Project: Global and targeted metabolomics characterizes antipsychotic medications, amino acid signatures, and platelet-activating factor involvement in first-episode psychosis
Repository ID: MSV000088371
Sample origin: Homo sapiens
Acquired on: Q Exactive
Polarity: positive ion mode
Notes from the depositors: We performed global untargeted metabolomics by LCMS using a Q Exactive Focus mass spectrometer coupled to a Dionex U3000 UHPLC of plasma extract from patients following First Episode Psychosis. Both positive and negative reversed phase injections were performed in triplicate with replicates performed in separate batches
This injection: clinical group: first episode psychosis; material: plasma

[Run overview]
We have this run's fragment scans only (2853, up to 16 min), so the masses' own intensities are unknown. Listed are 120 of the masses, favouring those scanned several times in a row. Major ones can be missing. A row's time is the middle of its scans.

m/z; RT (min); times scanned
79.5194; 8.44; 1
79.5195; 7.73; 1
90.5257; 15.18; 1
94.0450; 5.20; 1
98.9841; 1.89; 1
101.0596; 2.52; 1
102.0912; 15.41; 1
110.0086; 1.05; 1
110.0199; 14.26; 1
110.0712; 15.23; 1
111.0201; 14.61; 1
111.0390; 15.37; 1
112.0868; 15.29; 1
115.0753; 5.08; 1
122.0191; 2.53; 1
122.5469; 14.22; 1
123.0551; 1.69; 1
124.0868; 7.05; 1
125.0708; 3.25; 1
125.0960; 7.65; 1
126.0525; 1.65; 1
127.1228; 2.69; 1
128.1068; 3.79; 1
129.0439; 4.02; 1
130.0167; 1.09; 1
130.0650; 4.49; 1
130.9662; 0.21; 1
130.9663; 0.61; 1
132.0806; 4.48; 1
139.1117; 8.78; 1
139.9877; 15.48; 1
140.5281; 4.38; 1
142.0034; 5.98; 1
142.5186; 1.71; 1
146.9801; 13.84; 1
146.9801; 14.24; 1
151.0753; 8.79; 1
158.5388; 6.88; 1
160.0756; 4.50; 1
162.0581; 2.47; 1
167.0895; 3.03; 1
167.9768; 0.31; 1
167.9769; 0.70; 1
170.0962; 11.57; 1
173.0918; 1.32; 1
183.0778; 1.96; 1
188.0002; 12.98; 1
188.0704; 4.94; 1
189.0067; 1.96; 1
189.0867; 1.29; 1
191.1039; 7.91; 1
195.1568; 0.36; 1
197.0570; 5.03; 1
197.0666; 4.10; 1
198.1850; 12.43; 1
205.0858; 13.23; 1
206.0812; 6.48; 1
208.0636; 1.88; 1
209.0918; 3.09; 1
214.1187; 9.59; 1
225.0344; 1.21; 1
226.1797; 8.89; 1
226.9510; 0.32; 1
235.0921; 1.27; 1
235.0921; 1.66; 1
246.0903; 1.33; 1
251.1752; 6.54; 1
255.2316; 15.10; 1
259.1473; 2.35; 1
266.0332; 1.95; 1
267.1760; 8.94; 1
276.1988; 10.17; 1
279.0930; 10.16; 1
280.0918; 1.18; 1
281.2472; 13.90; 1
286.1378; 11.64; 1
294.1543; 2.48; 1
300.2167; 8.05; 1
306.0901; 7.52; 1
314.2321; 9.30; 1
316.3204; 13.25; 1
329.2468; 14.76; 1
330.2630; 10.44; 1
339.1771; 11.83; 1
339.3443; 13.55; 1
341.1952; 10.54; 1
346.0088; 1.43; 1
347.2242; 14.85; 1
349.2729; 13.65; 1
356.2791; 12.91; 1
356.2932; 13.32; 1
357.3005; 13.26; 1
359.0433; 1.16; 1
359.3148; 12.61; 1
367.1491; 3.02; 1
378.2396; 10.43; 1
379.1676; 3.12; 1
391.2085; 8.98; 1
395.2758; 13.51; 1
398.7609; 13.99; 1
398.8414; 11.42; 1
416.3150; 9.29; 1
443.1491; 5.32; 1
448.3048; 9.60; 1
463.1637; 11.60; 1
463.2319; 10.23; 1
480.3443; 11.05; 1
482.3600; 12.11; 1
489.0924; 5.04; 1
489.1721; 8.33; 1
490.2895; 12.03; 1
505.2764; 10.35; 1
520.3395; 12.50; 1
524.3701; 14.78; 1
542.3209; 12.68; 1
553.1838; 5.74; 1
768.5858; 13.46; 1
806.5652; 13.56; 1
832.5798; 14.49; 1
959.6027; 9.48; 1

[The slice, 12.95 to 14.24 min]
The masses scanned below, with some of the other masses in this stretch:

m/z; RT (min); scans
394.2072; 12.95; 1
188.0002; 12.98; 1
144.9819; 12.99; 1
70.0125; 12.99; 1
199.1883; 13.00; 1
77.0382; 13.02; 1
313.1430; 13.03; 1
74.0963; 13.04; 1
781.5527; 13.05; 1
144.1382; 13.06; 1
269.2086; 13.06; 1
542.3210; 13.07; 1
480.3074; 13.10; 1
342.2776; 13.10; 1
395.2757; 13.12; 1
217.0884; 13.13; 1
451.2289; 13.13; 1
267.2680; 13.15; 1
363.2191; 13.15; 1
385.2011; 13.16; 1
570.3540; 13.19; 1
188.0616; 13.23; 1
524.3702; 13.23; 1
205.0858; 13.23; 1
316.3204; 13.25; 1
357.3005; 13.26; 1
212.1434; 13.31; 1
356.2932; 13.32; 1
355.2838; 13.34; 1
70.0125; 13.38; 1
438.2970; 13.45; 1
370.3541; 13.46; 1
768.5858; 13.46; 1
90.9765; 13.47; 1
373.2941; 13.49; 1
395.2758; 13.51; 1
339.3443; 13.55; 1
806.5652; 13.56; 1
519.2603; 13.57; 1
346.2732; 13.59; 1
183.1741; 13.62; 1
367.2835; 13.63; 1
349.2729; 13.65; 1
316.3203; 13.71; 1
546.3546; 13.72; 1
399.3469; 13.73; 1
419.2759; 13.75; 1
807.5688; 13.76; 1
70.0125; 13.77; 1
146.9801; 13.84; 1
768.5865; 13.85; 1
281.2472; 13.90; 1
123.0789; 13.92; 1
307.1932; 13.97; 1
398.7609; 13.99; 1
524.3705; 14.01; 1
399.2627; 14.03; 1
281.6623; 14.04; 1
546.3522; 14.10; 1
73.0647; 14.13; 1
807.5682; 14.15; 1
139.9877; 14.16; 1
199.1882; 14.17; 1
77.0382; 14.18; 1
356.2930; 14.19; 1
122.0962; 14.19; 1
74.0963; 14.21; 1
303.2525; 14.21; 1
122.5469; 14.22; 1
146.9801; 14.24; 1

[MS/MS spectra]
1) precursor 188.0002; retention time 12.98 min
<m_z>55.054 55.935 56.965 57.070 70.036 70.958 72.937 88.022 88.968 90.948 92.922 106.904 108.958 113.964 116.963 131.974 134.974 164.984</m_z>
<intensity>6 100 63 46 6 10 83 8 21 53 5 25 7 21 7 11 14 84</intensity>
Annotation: Reads as inorganic or metal-containing ion. Estimated probability 0.80.

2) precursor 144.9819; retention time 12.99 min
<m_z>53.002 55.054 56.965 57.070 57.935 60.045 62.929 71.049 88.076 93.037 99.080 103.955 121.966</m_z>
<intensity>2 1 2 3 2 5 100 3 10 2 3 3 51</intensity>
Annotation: Reads as inorganic or metal-containing ion. Estimated probability 0.80.

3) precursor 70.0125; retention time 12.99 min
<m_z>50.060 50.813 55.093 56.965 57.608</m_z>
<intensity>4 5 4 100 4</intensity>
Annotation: Reads as inorganic or metal-containing ion. This scan alone may not settle the call. Estimated probability 0.78.

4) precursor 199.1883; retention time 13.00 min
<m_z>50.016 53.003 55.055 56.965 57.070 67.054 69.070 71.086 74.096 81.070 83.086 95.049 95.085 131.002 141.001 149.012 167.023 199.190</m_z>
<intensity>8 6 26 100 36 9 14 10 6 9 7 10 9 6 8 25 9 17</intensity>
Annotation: Ion formula C12H24NO+; adduct and structure open. What was isolated is the M+1 isotope of that ion.

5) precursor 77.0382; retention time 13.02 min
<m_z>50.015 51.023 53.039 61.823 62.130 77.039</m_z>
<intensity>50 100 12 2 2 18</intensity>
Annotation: Best ion formula, uncertain: C6H5+. May be an in-source fragment. Estimated probability 0.67.
Assigned peaks:
m/z 50.015 C4H2+•
m/z 51.023 C4H3+
m/z 77.039 C6H5+ (precursor)

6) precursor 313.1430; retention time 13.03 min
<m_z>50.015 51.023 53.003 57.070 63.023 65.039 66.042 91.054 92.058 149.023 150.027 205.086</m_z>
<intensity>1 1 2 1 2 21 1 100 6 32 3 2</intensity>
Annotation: Likely Benzyl butyl phthalate, CCCCOC(=O)c1ccccc1C(=O)OCc1ccccc1 or a close isomer (C19H20O4, [M+H]+). Estimated probability 0.83. Likely class: Benzene and substituted derivatives.
Assigned peaks:
m/z 65.039 C5H5+
m/z 91.054 C7H7+
m/z 149.023 C8H5O3+

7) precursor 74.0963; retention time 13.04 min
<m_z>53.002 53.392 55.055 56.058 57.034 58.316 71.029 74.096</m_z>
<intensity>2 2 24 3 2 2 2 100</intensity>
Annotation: Best ion formula, uncertain: C4H12N+.

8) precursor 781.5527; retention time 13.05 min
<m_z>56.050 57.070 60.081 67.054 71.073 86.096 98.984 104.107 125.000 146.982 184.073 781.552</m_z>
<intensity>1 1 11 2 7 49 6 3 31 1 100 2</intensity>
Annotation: Best ion formula, uncertain: C42H80NNaO8P+. What was isolated is the M+1 isotope of that ion. Estimated probability 0.69.

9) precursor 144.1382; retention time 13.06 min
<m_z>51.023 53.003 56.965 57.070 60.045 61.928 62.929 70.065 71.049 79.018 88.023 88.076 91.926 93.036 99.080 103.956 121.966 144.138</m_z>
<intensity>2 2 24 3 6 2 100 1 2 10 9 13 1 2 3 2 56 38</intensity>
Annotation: Ion formula C8H18NO+; adduct and structure open. This scan alone may not settle the call. Much of the strong signal is not assigned to this ion.

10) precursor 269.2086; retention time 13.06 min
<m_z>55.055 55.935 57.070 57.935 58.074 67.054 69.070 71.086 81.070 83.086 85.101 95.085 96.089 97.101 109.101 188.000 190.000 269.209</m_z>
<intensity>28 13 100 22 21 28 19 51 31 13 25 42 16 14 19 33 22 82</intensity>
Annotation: Ion C14H30NaO3+, likely [M+Na]+ of C14H30O3; structure open. Estimated probability 0.75.
Chance of each structure for C14H30O3 [M+Na]+:
2-(2-decoxyethoxy)ethanol, CCCCCCCCCCOCCOCCO: 7%
1-(trioxidanyl)tetradecane, CCCCCCCCCCCCCCOOO: 4%
something else: 89%
Assigned peaks:
m/z 55.055 C4H7+
m/z 57.070 C4H9+
m/z 67.054 C5H7+
m/z 69.070 C5H9+
m/z 71.086 C5H11+
m/z 81.070 C6H9+
m/z 83.086 C6H11+
m/z 85.101 C6H13+
m/z 95.085 C7H11+
m/z 97.101 C7H13+
m/z 109.101 C8H13+
m/z 269.209 C14H30NaO3+ (precursor)

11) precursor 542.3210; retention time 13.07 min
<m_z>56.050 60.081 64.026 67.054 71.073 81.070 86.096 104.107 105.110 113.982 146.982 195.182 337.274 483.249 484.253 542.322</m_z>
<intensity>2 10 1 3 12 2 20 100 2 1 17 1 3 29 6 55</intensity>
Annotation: Ion C26H50NNaO7P+, likely [M+Na]+ of C26H50NO7P; structure open. Estimated probability 0.97. Likely class: Glycerophospholipids.
Assigned peaks:
m/z 60.081 C3H10N+
m/z 86.096 C5H12N+
m/z 104.107 C5H14NO+
m/z 146.982 C2H5NaO4P+
m/z 483.249 C23H41NaO7P+
m/z 542.322 C26H50NNaO7P+ (precursor)

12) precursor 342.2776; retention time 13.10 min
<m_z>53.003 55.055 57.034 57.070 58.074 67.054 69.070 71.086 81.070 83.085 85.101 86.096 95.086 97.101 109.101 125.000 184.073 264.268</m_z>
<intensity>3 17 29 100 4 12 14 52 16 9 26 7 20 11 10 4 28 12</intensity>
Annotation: By mass alone: 109.101 C8H13+, 97.101 C7H13+, 95.086 C7H11+, 86.096 C5H12N+, 85.101 C6H13+, 83.085 C6H11+, 81.070 C6H9+, 71.086 C5H11+, 69.070 C5H9+, 67.054 C5H7+, 57.070 C4H9+, 57.034 C3H5O+, 55.055 C4H7+. Candidate ion formulas, none certain: C23H36NO+, score 0.27. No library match.

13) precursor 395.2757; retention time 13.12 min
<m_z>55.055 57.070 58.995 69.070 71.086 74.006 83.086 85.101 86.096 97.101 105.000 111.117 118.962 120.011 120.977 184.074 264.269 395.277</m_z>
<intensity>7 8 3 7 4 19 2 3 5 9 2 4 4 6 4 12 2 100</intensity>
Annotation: By mass alone: 111.117 C8H15+, 97.101 C7H13+, 86.096 C5H12N+, 85.101 C6H13+, 83.086 C6H11+, 71.086 C5H11+, 69.070 C5H9+, 57.070 C4H9+, 55.055 C4H7+. No confident formula. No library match.

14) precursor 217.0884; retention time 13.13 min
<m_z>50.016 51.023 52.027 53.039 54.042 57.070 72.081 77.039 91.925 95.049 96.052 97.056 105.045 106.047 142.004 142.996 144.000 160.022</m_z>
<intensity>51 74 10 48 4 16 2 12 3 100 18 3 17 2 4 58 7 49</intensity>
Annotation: By mass alone: 95.049 C6H7O+, 57.070 C4H9+, 53.039 C4H5+, 51.023 C4H3+. No confident formula. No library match.

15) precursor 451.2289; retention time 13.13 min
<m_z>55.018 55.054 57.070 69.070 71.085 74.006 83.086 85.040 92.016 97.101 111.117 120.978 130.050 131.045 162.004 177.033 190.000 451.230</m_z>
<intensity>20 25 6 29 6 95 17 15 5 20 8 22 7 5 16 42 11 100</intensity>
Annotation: By mass alone: 130.050 C5H8NO3+, 111.117 C8H15+, 97.101 C7H13+, 85.040 C3H5N2O+, 83.086 C6H11+, 71.085 C5H11+, 69.070 C5H9+, 57.070 C4H9+, 55.054 C4H7+, 55.018 C3H3O+. Candidate ion formulas, none certain: C20H39N2O5S2+, score 0.09. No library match.

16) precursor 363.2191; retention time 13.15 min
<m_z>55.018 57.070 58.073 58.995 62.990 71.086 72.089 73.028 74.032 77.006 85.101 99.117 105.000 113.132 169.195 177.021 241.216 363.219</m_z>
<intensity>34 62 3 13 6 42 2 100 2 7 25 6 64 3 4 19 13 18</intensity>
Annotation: Best ion formula, uncertain: C18H35O5S+. Estimated probability 0.80.
Chance of each structure for C18H34O5S [M+H]+:
CCCCCCCCCCCCOC(=O)CCS(=O)CCC(=O)O (in silico): 17%
something else: 83%
Assigned peaks:
m/z 55.018 C3H3O+
m/z 57.070 C4H9+
m/z 58.995 C2H3S+
m/z 62.990 CH3OS+
m/z 71.086 C5H11+
m/z 73.028 C3H5O2+
m/z 77.006 C2H5OS+
m/z 85.101 C6H13+
m/z 99.117 C7H15+
m/z 105.000 C3H5O2S+
m/z 169.195 C12H25+
m/z 177.021 C6H9O4S+
m/z 241.216 C15H29O2+
m/z 363.219 C18H35O5S+ (precursor)

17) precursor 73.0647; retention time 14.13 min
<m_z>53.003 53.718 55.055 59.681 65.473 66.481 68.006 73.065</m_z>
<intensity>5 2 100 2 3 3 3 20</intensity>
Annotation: Ion C4H9O+, likely [M+H]+ of C4H8O; structure open. Estimated probability 0.77.
Chance of each structure for C4H8O [M+H]+:
2-methylpropanal, CC(C)C=O: 35%
Butanone, CCC(C)=O: 15%
Butanal, CCCC=O: 11%
something else: 39%
Assigned peaks:
m/z 55.055 C4H7+
m/z 73.065 C4H9O+ (precursor)

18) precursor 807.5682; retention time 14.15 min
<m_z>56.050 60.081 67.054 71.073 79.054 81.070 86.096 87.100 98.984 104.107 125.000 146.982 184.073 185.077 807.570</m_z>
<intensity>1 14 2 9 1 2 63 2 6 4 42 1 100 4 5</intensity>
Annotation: Likely the lipid PC 38:6 (C46H80NO8P, [M+H]+). What was isolated is the M+1 isotope of that ion. Estimated probability 0.73.

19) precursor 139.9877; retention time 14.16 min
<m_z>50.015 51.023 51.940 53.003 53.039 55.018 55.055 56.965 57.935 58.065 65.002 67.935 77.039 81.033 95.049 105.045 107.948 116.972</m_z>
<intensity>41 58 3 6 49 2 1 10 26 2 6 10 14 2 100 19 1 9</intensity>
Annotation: No confident formula. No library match.

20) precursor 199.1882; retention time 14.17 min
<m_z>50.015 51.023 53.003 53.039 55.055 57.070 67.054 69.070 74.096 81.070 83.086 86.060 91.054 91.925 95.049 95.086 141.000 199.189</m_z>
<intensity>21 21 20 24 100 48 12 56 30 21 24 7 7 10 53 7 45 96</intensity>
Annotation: Ion C12H24NO+, likely [M+H]+ of C12H23NO; structure open. What was isolated is the M+1 isotope of that ion. Estimated probability 0.92.

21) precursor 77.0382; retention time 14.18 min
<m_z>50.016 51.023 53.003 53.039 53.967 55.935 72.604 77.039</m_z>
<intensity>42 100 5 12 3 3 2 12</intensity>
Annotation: Best ion formula, uncertain: C6H5+. May be an in-source fragment. Estimated probability 0.67.
Assigned peaks:
m/z 50.016 C4H2+•
m/z 51.023 C4H3+
m/z 77.039 C6H5+ (precursor)

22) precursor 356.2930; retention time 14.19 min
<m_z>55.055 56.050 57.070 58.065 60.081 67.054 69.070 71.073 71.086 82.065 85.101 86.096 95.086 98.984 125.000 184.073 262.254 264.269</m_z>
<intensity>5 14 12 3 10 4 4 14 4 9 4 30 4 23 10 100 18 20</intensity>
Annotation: By mass alone: 86.096 C5H12N+, 82.065 C5H8N+, 60.081 C3H10N+, 57.070 C4H9+, 56.050 C3H6N+. No confident formula. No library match.

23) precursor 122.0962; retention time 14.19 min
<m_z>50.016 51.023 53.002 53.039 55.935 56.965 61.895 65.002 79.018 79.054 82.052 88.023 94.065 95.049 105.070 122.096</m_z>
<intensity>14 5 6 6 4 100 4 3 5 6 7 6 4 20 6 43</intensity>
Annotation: Ion formula C8H12N+; adduct and structure open. This scan alone may not settle the call. Much of the strong signal is not assigned to this ion.

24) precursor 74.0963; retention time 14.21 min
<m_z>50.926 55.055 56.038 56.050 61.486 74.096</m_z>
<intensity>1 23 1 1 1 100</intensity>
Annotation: Ion formula C4H12N+; adduct and structure open. This scan alone may not settle the call.

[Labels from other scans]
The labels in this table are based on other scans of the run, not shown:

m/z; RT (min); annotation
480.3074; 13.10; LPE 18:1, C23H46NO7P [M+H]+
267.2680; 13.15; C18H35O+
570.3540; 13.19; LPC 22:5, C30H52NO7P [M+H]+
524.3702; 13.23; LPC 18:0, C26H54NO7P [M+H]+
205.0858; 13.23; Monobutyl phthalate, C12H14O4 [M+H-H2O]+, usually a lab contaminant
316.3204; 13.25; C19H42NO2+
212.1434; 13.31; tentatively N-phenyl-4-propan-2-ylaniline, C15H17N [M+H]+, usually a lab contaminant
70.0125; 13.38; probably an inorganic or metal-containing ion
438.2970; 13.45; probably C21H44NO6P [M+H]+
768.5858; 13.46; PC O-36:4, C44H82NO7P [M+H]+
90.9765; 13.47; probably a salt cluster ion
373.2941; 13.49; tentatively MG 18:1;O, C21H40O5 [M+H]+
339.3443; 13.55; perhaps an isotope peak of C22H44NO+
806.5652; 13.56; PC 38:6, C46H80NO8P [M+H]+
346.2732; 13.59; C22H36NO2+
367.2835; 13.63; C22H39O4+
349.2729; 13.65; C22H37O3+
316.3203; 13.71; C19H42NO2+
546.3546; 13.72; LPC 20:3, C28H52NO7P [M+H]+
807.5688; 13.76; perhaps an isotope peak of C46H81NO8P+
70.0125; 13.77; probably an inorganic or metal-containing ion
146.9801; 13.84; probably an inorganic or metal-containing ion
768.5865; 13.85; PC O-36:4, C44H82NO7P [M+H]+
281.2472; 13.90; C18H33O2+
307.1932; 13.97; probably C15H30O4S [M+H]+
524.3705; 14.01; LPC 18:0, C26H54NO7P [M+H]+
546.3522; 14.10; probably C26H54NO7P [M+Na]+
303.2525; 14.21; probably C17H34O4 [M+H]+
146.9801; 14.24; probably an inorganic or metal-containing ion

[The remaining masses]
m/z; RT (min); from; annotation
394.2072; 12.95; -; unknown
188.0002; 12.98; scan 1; probably an inorganic or metal-containing ion
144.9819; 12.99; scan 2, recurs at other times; probably an inorganic or metal-containing ion (perhaps background, or a peak's tail)
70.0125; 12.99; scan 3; probably an inorganic or metal-containing ion
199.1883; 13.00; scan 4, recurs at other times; perhaps an isotope peak of C12H24NO+ (perhaps background, or a peak's tail)
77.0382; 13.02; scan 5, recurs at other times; tentatively C6H5+ (perhaps background, or a peak's tail)
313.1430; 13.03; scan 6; likely Benzyl butyl phthalate or an isomer, C19H20O4 [M+H]+, usually a lab contaminant
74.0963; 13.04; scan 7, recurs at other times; tentatively C4H12N+ (perhaps background, or a peak's tail)
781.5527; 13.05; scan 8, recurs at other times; perhaps an isotope peak of C42H80NNaO8P+ (perhaps background, or a peak's tail)
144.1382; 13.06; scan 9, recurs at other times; probably C8H18NO+ (the spectrum may be mixed) (perhaps background, or a peak's tail)
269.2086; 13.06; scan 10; probably C14H30O3 [M+Na]+
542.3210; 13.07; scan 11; probably C26H50NO7P [M+Na]+
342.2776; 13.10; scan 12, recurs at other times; unknown (perhaps background, or a peak's tail)
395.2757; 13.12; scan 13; unknown
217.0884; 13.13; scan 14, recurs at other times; unknown (perhaps background, or a peak's tail)
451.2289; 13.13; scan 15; unknown
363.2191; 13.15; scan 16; tentatively C18H35O5S+
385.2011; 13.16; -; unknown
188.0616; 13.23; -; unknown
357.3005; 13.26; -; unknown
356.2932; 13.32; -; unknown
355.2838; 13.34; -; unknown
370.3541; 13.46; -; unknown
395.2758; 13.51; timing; probably [M+Na]+ of the molecule that gives 373.2941 (tentatively MG 18:1;O)
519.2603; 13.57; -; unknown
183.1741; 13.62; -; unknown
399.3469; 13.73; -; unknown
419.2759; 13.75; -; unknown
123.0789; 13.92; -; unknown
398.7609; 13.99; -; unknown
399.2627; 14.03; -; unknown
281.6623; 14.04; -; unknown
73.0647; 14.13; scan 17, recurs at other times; probably C4H8O [M+H]+ (perhaps background, or a peak's tail)
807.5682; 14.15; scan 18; perhaps an isotope peak of C46H81NO8P+
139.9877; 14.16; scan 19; unknown
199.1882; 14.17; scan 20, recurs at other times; perhaps an isotope peak of C12H24NO+ (perhaps background, or a peak's tail)
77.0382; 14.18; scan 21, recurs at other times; tentatively C6H5+ (perhaps background, or a peak's tail)
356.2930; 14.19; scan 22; unknown
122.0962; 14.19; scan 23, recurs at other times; probably C8H12N+ (the spectrum may be mixed) (perhaps background, or a peak's tail)
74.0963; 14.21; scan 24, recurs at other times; probably C4H12N+ (perhaps background, or a peak's tail)
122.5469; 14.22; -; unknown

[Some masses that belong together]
- At 13.49 min, 2 masses probably come from one molecule, tentatively MG 18:1;O (C21H40O5): 373.2941 [M+H]+ and 395.2758 [M+Na]+.